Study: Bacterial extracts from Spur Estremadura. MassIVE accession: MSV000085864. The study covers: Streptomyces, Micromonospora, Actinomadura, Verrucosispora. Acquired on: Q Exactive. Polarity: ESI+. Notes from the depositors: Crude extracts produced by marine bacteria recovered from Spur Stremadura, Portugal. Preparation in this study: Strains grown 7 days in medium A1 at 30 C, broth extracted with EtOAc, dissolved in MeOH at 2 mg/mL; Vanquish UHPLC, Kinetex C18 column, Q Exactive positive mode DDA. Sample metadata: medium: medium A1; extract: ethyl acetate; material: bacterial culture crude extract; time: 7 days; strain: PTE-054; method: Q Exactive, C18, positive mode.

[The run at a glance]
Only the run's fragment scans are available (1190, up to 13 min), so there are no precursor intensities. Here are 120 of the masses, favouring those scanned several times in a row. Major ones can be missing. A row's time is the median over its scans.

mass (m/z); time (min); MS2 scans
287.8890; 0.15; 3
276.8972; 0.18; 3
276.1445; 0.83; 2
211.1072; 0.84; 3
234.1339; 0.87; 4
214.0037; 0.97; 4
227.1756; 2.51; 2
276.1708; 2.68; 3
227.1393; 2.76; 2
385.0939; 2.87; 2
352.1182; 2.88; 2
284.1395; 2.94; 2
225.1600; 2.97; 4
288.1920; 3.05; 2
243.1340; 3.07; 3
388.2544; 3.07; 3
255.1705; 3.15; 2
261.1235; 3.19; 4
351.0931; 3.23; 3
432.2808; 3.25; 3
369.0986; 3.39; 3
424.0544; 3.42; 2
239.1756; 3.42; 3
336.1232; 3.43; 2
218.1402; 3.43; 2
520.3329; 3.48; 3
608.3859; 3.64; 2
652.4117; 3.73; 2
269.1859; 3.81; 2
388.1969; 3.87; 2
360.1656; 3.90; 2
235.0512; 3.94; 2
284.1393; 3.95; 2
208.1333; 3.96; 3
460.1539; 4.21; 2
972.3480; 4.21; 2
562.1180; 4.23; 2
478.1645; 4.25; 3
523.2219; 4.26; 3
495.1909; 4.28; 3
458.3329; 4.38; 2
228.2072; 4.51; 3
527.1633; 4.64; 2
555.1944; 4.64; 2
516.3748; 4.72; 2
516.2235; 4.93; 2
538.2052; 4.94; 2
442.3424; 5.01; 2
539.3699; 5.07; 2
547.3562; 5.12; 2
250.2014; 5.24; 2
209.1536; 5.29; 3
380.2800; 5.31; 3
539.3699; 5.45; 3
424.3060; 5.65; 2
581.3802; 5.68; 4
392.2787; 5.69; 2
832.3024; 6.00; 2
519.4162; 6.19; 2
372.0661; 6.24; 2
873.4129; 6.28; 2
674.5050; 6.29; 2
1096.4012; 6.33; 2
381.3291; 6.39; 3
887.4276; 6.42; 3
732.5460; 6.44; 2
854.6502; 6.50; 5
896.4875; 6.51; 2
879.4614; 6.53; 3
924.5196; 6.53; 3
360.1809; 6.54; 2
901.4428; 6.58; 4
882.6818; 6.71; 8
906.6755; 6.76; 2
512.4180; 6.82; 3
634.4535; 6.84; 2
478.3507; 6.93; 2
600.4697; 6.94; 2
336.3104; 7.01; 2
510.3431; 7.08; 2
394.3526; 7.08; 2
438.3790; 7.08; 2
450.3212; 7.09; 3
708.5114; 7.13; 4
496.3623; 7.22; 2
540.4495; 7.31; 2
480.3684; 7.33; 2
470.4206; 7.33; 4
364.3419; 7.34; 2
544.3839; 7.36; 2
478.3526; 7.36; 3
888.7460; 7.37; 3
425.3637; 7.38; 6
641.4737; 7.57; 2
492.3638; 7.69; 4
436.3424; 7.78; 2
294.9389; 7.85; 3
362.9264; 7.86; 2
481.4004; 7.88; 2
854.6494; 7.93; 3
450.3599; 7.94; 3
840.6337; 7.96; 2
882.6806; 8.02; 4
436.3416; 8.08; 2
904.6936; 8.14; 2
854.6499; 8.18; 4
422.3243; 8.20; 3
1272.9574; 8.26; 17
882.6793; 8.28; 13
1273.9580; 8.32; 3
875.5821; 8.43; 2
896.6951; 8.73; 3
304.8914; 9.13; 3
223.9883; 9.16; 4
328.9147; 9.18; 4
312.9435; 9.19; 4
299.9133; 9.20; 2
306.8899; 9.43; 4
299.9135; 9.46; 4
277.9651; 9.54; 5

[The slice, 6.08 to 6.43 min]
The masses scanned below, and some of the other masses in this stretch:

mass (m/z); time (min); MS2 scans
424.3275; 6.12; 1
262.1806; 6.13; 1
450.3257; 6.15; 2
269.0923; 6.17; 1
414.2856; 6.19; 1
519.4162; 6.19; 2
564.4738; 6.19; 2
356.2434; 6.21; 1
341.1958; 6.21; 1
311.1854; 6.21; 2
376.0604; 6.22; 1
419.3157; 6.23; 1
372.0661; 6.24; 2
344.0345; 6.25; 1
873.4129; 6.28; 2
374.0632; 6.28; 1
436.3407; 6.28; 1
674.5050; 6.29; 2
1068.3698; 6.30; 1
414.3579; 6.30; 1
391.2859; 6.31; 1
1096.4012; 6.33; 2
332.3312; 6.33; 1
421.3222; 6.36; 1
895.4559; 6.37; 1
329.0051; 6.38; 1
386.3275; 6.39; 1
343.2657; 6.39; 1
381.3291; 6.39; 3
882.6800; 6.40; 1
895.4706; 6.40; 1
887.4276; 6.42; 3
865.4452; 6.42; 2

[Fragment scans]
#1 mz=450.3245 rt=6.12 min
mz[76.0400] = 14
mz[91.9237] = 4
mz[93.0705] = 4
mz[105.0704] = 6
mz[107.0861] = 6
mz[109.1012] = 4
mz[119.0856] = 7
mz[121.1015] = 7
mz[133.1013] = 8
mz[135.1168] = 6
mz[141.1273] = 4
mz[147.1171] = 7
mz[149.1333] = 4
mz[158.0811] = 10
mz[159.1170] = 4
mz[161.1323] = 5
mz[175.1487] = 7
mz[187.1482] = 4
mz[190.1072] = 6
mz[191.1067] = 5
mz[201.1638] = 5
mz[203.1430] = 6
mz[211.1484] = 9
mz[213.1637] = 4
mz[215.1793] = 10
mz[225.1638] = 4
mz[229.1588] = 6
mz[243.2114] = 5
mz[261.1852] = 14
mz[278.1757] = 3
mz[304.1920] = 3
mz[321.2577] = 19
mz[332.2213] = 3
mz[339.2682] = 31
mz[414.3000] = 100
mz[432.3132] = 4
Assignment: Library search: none. No formula scored well. By mass alone: 161.1323 C12H17+, 158.0811 C7H12NO3+, 147.1171 C11H15+, 135.1168 C10H15+, 133.1013 C10H13+, 121.1015 C9H13+, 119.0856 C9H11+, 107.0861 C8H11+, 105.0704 C8H9+.

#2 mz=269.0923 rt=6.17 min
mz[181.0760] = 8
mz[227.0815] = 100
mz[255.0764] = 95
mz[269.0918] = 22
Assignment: C15H13N2O3+; most likely C15H12N2O3 as [M+H]+. No structure assigned. Confidence 1.00.
Annotated peaks:
  181.0760 C12H9N2+ (loss of C3H4O3)
  227.0815 C13H11N2O2+ (loss of C2H2O)
  255.0764 C14H11N2O3+ (loss of CH2)
  269.0918 precursor
Chance of each structure for C15H12N2O3 [M+H]+:
  COC(=O)c1cc2c([nH]c3ccccc32)c(C(C)=O)n1 0.25
  COC(=O)c1cc2c([nH]c3ccccc32)c(C=CO)n1 (in silico) 0.05
  COC(=O)c1nc(C=O)c2[nH]c3ccccc3c2c1C 0.05
  none of these 0.65

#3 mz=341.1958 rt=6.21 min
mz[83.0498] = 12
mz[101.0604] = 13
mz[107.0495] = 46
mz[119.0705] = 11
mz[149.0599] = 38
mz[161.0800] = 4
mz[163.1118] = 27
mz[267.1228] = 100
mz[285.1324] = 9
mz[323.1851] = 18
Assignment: Composition C18H29O6+; not identified further. Confidence 1.00.
Annotated peaks:
  83.0498 C5H7O+
  101.0604 C5H9O2+
  107.0495 C7H7O+
  119.0705 C5H11O3+
  149.0599 C9H9O2+
  163.1118 C11H15O+
  267.1228 C14H19O5+ (loss of C4H10O)
  323.1851 C18H27O5+ (loss of H2O)

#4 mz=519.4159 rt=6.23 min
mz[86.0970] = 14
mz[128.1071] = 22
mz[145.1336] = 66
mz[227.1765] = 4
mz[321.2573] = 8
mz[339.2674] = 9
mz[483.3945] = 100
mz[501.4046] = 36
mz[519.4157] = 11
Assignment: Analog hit: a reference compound | CC(CCC(=O)N1CCNCC1)C1CCC2C3CCC4CC(O)CCC4(C)C3CC(O)C12C | [M+H]+ | delta +58.0419 | +C3H6O. That gives C31H54N2O4 ([M+H]+). Treat the relationship as a lead only.
Annotated peaks:
  145.1336 C7H17N2O+
  227.1765 C12H23N2O2+
  483.3945 C31H51N2O2+ (loss of 2 H2O)
  501.4046 C31H53N2O3+ (loss of H2O)
  519.4157 precursor

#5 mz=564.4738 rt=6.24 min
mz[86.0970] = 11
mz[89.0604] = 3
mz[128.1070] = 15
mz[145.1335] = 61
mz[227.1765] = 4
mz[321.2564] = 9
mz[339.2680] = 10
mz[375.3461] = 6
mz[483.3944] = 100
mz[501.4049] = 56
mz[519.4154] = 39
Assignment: Composition C33H62N3O4+; not identified further. Confidence 0.91.
Annotated peaks:
  86.0970 C5H12N+
  128.1070 C7H14NO+
  145.1335 C7H17N2O+
  227.1765 C12H23N2O2+
  483.3944 C31H51N2O2+
  501.4049 C31H53N2O3+
  519.4154 C31H55N2O4+ (loss of C2H7N)

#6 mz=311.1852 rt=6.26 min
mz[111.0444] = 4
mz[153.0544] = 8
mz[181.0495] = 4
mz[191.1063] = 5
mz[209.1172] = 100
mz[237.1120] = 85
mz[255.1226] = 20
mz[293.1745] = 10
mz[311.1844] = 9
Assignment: Ion formula probably C17H27O5+. Confidence 0.83.
Annotated peaks:
  111.0444 C6H7O2+
  153.0544 C8H9O3+
  191.1063 C12H15O2+
  209.1172 C12H17O3+
  237.1120 C13H17O4+ (loss of C4H10O)
  255.1226 C13H19O5+ (loss of C4H8)
  293.1745 C17H25O4+ (loss of H2O)
  311.1844 precursor

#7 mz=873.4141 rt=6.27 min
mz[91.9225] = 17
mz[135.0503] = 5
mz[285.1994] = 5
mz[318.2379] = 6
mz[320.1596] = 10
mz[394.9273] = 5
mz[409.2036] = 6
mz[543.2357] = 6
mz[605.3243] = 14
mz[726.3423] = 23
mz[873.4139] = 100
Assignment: [M+Na]+ of C42H58N8O11; a weak lead is CC(C)CC1NC(=O)C(NC(=O)c2ncccc2O)C(C)OC(=O)C(c2ccccc2)N(C)C(=O)CNC(=O)C(C(C)C(C)C)NC(=O)CN(C)C(=O)C2CC(O)CN2C1=O or something close to it. This scan alone may not settle the call. Confidence 0.52.
Annotated peaks:
  726.3423 C33H49N7NaO10+
  873.4139 precursor

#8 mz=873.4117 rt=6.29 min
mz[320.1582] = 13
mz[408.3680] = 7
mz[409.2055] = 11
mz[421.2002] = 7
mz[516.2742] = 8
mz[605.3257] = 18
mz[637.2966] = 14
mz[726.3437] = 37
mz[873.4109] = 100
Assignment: [M+Na]+ of C42H58N8O11; a weak lead is CC(C)CC1NC(=O)C(NC(=O)c2ncccc2O)C(C)OC(=O)C(c2ccccc2)N(C)C(=O)CNC(=O)C(C(C)C(C)C)NC(=O)CN(C)C(=O)C2CC(O)CN2C1=O or something close to it. Confidence 0.52.
Annotated peaks:
  320.1582 C14H23N3NaO4+
  408.3680 C21H47N5NaO+
  726.3437 C33H49N7NaO10+
  873.4109 precursor

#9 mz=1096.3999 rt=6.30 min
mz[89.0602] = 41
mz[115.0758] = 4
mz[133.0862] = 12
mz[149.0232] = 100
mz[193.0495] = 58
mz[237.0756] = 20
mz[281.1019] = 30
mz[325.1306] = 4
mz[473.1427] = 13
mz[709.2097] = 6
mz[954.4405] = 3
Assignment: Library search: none. No formula scored well. By mass alone: 133.0862 C6H13O3+, 89.0602 C4H9O2+.

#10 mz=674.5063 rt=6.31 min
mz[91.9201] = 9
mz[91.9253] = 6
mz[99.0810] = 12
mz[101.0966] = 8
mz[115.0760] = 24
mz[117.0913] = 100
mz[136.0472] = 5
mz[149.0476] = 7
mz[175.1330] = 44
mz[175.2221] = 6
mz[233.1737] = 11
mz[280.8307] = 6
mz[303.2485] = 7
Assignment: [M+NH4]+ of C33H68O12; best candidate, uncertain: PPG (11), CC(O)COC(C)COC(C)COC(C)COC(C)COC(C)COC(C)COC(C)COC(C)COC(C)COC(C)CO. Confidence 0.69.
Annotated peaks:
  99.0810 C6H11O+
  101.0966 C6H13O+
  115.0760 C6H11O2+
  117.0913 C6H13O2+
  175.1330 C9H19O3+
Chance of each structure for C33H68O12 [M+NH4]+:
  PPG (11), CC(O)COC(C)COC(C)COC(C)COC(C)COC(C)COC(C)COC(C)COC(C)COC(C)COC(C)CO 0.69
  none of these 0.31

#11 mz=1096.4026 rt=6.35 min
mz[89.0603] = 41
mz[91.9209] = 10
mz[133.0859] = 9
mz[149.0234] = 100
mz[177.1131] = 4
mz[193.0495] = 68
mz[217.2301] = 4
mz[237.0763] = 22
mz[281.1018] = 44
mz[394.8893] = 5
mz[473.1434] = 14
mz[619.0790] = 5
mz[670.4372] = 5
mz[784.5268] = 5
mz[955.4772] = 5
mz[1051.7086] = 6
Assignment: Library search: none. No formula scored well. By mass alone: 133.0859 C6H13O3+, 89.0603 C4H9O2+.

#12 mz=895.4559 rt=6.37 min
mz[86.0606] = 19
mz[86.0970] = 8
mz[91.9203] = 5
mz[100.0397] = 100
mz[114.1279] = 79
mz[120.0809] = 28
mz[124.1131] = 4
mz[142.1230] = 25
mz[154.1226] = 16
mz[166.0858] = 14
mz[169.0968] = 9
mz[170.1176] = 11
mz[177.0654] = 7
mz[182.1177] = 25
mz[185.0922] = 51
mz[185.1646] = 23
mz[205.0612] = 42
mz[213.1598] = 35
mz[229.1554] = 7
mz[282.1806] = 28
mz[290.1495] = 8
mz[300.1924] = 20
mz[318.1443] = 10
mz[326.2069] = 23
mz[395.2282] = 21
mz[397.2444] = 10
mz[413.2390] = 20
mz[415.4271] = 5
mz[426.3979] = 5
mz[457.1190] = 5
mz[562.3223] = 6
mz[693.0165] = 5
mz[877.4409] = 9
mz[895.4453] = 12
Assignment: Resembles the [M+H]+ spectrum of Viridogrisein (CC(C)CC1NC(=O)C(NC(=O)c2ncccc2O)C(C)OC(=O)C(c2ccccc2)N(C)C(=O)C(C)NC(=O)C(C(C)C(C)C)N(C)C(=O)CN(C)C(=O)C2CC(O)CN2C1=O, m/z 879.4611); the precursor differs by +O. Formula C44H62N8O12, [M+H]+. The formula is firmer than the structure.
Annotated peaks:
  86.0606 C4H8NO+
  100.0397 C4H6NO2+
  114.1279 C7H16N+
  120.0809 C8H10N+
  142.1230 C8H16NO+
  154.1226 C9H16NO+
  166.0858 C9H12NO2+
  169.0968 C8H13N2O2+
  170.1176 C9H16NO2+
  177.0654 C9H9N2O2+
  182.1177 C10H16NO2+
  185.0922 C8H13N2O3+
  185.1646 C10H21N2O+
  205.0612 C10H9N2O3+
  213.1598 C11H21N2O2+
  229.1554 C11H21N2O3+
  290.1495 C15H20N3O3+
  318.1443 C16H20N3O4+
  326.2069 C16H28N3O4+

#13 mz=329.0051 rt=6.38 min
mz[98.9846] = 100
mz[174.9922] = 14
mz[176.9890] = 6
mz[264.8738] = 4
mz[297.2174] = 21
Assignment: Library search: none. Tentative formulas, best first: C12H10O9P+ 0.24.

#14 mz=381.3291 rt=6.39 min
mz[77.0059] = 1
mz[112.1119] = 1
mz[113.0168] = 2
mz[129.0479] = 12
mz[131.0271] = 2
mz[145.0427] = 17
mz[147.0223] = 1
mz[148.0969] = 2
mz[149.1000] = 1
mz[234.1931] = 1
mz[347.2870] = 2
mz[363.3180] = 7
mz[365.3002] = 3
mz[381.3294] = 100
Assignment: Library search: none. No formula scored well. Precursor loses H2O to 363.3180. By mass alone: 148.0969 C6H14NO3+.

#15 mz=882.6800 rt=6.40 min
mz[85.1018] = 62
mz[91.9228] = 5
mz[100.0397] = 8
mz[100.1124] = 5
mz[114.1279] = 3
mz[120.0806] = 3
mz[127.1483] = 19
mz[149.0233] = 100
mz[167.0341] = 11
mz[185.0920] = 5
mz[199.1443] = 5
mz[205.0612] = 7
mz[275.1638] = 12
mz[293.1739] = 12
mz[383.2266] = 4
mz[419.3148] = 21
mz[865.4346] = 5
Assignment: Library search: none. No formula scored well. By mass alone: 127.1483 C9H19+, 100.0397 C4H6NO2+, 85.1018 C6H13+.

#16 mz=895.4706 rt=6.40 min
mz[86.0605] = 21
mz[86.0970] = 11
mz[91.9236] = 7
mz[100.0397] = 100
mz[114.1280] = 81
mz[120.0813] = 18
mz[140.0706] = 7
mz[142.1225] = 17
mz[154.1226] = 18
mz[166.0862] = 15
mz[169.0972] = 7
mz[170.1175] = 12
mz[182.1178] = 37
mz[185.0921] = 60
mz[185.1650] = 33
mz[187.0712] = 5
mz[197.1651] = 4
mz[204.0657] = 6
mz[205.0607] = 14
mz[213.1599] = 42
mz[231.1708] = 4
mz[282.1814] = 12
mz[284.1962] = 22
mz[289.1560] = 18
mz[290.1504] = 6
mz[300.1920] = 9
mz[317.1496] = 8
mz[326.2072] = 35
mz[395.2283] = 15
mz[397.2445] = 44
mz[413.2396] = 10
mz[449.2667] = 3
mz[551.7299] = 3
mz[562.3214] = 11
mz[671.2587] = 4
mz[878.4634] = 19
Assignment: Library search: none. No formula scored well. By mass alone: 170.1175 C9H16NO2+, 169.0972 C8H13N2O2+, 154.1226 C9H16NO+, 142.1225 C8H16NO+, 140.0706 C7H10NO2+, 120.0813 C8H10N+, 114.1280 C7H16N+, 100.0397 C4H6NO2+, 86.0970 C5H12N+, 86.0605 C4H8NO+.

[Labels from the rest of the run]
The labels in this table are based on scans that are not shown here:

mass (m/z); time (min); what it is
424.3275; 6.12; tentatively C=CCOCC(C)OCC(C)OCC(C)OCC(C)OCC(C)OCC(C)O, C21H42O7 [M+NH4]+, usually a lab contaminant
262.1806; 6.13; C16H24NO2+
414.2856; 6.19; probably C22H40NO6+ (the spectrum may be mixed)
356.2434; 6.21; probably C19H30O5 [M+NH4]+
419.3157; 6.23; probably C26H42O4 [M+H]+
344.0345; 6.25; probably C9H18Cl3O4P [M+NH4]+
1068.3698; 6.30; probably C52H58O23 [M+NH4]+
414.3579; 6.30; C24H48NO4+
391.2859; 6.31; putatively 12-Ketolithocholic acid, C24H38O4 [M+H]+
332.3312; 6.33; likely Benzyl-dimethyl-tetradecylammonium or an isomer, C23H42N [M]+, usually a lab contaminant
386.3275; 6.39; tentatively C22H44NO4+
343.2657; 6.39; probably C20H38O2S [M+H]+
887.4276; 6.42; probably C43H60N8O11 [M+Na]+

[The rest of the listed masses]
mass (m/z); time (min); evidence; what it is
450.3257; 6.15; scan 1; unassigned
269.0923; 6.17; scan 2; probably C15H12N2O3 [M+H]+
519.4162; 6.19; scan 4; probably C31H54N2O4 [M+H]+
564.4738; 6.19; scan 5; C33H62N3O4+
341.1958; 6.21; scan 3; C18H29O6+
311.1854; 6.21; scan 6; tentatively C17H27O5+
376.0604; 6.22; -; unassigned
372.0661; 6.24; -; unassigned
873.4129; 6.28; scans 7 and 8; tentatively CC(C)CC1NC(=O)C(NC(=O)c2ncccc2O)C(C)OC(=O)C(c2ccccc2)N(C)C(=O)CNC(=O)C(C(C)C(C)C)NC(=O)CN(C)C(=O)C2CC(O)CN2C1=O or an isomer, C42H58N8O11 [M+Na]+
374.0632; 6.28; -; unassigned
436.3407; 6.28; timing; probably [M+NH4]+ of the molecule that gives 419.3157 (C26H42O4)
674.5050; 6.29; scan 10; tentatively PPG (11), C33H68O12 [M+NH4]+, usually a lab contaminant
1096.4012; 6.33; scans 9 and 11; unassigned
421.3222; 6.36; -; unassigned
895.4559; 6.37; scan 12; probably C44H62N8O12 [M+H]+
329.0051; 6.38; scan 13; unassigned
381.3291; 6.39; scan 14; unassigned
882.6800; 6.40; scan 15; unassigned
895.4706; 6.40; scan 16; unassigned
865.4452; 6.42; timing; probably [M+H]+ of the molecule that gives 887.4276 (C43H60N8O11)

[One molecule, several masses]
- At 6.23 min, 2 masses probably come from one molecule, C26H42O4: 419.3157 [M+H]+ and 436.3407 [M+NH4]+.
- At 6.42 min, 2 masses probably come from one molecule, C43H60N8O11: 887.4276 [M+Na]+ and 865.4452 [M+H]+.